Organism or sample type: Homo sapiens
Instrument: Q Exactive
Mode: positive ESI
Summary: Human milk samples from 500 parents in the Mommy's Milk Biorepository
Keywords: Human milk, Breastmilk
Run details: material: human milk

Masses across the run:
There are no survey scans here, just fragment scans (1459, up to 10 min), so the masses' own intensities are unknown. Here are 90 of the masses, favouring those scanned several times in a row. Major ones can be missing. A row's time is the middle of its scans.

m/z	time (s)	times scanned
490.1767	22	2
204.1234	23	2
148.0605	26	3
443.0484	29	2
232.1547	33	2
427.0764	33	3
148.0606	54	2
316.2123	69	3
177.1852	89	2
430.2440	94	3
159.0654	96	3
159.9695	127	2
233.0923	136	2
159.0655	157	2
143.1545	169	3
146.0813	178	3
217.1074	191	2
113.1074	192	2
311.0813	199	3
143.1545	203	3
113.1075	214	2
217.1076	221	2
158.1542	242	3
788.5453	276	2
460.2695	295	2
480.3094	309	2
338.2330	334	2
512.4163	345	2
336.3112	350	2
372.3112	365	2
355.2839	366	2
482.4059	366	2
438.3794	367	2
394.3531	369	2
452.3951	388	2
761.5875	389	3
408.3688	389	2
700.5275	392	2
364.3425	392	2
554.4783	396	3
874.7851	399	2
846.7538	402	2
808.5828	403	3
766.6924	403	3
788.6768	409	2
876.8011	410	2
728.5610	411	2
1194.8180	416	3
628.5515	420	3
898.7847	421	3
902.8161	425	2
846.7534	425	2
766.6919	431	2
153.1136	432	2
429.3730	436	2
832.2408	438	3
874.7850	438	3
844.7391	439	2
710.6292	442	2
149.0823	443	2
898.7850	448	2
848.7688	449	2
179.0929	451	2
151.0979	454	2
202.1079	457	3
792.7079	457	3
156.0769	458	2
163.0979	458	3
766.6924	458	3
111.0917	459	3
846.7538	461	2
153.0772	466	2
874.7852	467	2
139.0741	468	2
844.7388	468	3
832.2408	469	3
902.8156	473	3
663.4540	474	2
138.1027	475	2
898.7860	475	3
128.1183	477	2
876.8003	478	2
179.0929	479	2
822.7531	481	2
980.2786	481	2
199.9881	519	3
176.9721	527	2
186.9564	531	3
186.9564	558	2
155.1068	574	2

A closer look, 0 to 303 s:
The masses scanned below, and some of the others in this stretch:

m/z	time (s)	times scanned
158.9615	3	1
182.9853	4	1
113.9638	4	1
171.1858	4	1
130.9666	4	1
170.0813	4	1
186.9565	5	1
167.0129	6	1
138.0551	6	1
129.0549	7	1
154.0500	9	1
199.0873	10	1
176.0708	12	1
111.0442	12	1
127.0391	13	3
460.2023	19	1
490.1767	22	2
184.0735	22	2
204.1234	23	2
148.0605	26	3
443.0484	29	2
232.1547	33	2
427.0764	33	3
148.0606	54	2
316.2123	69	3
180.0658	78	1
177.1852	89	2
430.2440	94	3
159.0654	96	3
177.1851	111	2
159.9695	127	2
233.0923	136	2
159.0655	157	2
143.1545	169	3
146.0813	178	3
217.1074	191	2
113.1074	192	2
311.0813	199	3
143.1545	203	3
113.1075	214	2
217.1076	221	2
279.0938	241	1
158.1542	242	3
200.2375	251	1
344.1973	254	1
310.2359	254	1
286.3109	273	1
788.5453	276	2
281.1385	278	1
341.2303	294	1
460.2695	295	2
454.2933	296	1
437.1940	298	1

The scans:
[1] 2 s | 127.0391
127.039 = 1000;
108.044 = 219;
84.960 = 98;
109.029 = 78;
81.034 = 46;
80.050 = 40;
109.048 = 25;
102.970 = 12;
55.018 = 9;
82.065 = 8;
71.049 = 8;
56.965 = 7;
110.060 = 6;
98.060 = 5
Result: The ion is C6H7O3+.

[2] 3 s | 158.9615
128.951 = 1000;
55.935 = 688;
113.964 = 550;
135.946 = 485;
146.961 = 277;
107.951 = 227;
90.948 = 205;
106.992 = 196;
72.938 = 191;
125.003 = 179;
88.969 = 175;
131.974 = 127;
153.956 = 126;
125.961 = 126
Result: Likely salt cluster ion.

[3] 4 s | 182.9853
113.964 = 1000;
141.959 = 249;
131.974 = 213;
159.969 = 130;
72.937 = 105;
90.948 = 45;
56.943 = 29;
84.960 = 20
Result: Likely inorganic or metal-containing ion.

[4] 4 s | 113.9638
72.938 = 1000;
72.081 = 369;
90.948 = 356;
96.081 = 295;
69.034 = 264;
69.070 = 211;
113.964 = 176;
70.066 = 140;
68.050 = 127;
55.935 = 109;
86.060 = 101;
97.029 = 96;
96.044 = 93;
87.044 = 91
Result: Reads as iron adduct ion (FeC2H4NO+). A better scan would help confirm this.

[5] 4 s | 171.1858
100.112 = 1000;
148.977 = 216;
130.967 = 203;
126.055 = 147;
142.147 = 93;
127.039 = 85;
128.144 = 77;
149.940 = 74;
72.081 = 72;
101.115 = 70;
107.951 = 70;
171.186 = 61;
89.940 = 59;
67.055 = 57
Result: Likely formula C10H22N2 ([M+H]+, ion C10H23N2+). A better scan would help confirm this.
Peak formulas, by exact mass: 171.186 precursor | 128.144 C8H18N+ (loss of C2H5N) | 100.112 C6H14N+ (loss of C4H9N) | 72.081 C4H10N+ (loss of C6H13N) | 67.055 C5H7+

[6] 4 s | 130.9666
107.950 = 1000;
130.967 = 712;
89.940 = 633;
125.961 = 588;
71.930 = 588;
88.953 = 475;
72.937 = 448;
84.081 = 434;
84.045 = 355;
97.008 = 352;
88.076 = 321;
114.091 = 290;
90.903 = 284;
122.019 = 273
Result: Reads as iron adduct ion (FeC2H5NO2+).

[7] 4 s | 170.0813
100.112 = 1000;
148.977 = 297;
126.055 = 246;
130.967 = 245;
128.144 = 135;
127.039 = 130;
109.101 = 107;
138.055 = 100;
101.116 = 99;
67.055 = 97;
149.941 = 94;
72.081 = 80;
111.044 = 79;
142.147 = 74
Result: Ion formula probably C8H12NO3+. A better scan would help confirm this. Much of the strong signal is not assigned to this ion.

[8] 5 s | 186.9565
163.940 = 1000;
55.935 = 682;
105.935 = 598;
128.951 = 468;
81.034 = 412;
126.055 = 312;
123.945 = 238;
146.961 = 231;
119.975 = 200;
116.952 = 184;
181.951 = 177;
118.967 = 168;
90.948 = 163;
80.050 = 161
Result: Likely inorganic or metal-containing ion.

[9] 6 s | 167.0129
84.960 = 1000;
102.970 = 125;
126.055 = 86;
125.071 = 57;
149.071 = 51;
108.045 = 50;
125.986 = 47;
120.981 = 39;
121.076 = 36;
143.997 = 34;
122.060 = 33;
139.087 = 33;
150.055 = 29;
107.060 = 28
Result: Reads as calcium adduct ion (CaC5H7N2O2+).

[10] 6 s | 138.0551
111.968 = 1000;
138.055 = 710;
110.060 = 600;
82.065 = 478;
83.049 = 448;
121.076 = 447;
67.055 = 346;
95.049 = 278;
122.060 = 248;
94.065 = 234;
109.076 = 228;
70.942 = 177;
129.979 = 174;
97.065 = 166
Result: The ion is C7H8NO2+.

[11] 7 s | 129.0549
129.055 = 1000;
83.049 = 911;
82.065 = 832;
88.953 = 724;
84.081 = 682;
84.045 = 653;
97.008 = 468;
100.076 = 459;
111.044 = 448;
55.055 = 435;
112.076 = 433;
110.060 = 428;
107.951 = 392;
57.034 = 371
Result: Mass differences fit H2O to 111.044, CH2O2 to 83.049, C2H2O3 to 55.055. By mass alone: 111.044 C6H7O2+, 84.045 C4H6NO+, 83.049 C5H7O+, 57.034 C3H5O+. Formula: undetermined. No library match.

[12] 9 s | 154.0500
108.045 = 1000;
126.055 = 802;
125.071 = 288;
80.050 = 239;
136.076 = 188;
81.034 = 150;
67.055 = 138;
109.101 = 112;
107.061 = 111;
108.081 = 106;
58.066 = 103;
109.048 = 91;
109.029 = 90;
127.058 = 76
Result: Likely formula C7H7NO3 ([M+H]+, ion C7H8NO3+).
Peak formulas, by exact mass: 126.055 C6H8NO2+ (loss of CO) | 109.029 C6H5O2+ (loss of CH3NO) | 108.045 C6H6NO+ (loss of CH2O2) | 81.034 C5H5O+ (loss of C2H3NO2) | 80.050 C5H6N+ (loss of C2H2O3) | 67.055 C5H7+ (loss of C2HNO3)

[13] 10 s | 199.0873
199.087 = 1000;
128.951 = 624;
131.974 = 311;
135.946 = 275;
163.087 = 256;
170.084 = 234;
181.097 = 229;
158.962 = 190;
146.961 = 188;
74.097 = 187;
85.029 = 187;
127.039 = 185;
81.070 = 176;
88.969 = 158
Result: Ion formula probably C12H11N2O+. A better scan would help confirm this. Much of the strong signal is not assigned to this ion.

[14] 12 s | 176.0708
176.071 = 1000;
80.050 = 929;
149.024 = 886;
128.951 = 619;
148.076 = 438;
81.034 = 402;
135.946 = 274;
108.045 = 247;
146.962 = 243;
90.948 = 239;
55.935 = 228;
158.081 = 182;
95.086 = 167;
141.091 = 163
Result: The ion is C10H10NO2+. A better scan would help confirm this.

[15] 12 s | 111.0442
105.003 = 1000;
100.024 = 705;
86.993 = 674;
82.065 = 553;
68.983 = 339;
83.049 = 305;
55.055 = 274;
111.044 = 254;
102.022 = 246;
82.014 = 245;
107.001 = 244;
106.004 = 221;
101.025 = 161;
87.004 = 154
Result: Likely formula C6H6O2 ([M+H]+, ion C6H7O2+).

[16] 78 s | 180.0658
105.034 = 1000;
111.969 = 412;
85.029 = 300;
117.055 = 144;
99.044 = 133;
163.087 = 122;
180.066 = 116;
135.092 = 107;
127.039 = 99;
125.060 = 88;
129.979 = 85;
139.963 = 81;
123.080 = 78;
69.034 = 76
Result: The ion is C9H10NO3+.
Peak formulas, by exact mass: 180.066 precursor | 127.039 C6H7O3+ (loss of C3H3N) | 125.060 C7H9O2+ (loss of C2HNO) | 105.034 C7H5O+ (loss of C2H5NO2) | 99.044 C5H7O2+ (loss of C4H3NO) | 85.029 C4H5O2+ (loss of C5H5NO) | 69.034 C4H5O+

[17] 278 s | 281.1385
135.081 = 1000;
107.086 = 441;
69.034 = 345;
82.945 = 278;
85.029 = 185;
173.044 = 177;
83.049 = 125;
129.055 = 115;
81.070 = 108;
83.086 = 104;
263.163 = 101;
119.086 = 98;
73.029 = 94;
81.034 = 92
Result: The ion is C15H21O5+.
Peak formulas, by exact mass: 173.044 C7H9O5+ | 135.081 C9H11O+ | 129.055 C6H9O3+ | 119.086 C9H11+ | 107.086 C8H11+ | 85.029 C4H5O2+ | 83.086 C6H11+ | 83.049 C5H7O+ | 81.070 C6H9+ | 81.034 C5H5O+ | 73.029 C3H5O2+ | 69.034 C4H5O+
Structure candidates for C15H22O6 [M+H-H2O]+, most likely first: 0.27 Cc1ccc(C2OC(CO)C(O)C(C(O)CO)O2)cc1C | 0.09 Cc1ccc(C2OCC(O)C(C(O)C(O)CO)O2)cc1C | 0.07 Cc1ccc(C2OCC(O)C(C(O)C(O)CO)O2)c(C)c1 | 0.57 other

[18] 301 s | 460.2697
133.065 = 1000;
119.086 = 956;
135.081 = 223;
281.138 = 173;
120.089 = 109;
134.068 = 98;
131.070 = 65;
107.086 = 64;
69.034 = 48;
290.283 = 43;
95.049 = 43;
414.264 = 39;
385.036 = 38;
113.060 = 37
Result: Likely formula C26H34O6 ([M+NH4]+, ion C26H38NO6+).
Peak formulas, by exact mass: 281.138 C15H21O5+ | 135.081 C9H11O+ | 133.065 C9H9O+ | 131.070 C6H11O3+ | 119.086 C9H11+ | 107.086 C8H11+ | 95.049 C6H7O+ | 69.034 C4H5O+

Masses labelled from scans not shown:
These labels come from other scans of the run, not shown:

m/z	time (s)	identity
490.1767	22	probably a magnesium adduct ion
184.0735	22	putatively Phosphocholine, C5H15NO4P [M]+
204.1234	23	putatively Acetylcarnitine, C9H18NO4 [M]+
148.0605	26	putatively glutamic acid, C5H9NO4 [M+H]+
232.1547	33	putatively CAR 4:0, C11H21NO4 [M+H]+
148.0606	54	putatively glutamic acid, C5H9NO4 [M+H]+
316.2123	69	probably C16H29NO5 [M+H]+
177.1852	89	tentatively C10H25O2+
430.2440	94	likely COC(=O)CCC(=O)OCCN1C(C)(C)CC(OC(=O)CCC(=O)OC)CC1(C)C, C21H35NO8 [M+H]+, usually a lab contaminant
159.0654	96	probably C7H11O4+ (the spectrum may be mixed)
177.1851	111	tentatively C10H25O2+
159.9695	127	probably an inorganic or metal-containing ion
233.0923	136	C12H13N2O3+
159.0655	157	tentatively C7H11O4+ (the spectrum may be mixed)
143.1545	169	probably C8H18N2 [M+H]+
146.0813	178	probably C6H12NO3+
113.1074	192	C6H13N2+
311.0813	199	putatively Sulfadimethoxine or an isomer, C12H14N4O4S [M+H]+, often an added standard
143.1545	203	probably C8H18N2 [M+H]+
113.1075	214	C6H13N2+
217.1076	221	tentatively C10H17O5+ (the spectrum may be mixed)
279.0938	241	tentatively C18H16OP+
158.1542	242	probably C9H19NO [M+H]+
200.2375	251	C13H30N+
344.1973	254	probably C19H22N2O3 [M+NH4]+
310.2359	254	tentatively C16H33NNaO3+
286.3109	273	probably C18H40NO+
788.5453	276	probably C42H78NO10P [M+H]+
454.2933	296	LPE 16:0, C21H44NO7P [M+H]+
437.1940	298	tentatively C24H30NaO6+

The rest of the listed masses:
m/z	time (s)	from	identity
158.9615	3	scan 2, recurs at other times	probably a salt cluster ion (perhaps background, or a peak's tail)
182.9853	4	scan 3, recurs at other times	probably an inorganic or metal-containing ion (perhaps background, or a peak's tail)
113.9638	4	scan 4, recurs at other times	probably an iron adduct ion (perhaps background, or a peak's tail)
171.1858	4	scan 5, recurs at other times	probably C10H22N2 [M+H]+ (perhaps background, or a peak's tail)
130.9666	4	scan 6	probably an iron adduct ion
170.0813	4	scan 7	tentatively C8H12NO3+ (the spectrum may be mixed)
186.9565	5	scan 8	probably an inorganic or metal-containing ion
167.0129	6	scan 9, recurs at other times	probably a calcium adduct ion (perhaps background, or a peak's tail)
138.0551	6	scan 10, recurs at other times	probably C7H8NO2+ (perhaps background, or a peak's tail)
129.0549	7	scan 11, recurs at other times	unassigned (perhaps background, or a peak's tail)
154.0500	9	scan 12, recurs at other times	probably C7H7NO3 [M+H]+ (perhaps background, or a peak's tail)
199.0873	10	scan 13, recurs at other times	tentatively C12H11N2O+ (the spectrum may be mixed) (perhaps background, or a peak's tail)
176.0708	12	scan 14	probably C10H10NO2+
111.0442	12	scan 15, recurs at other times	probably C6H6O2 [M+H]+ (perhaps background, or a peak's tail)
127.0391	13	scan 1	probably C6H7O3+
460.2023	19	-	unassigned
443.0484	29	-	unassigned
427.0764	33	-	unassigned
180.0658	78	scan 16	C9H10NO3+
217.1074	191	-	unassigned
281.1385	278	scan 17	C15H21O5+
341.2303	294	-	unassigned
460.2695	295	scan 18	probably C26H34O6 [M+NH4]+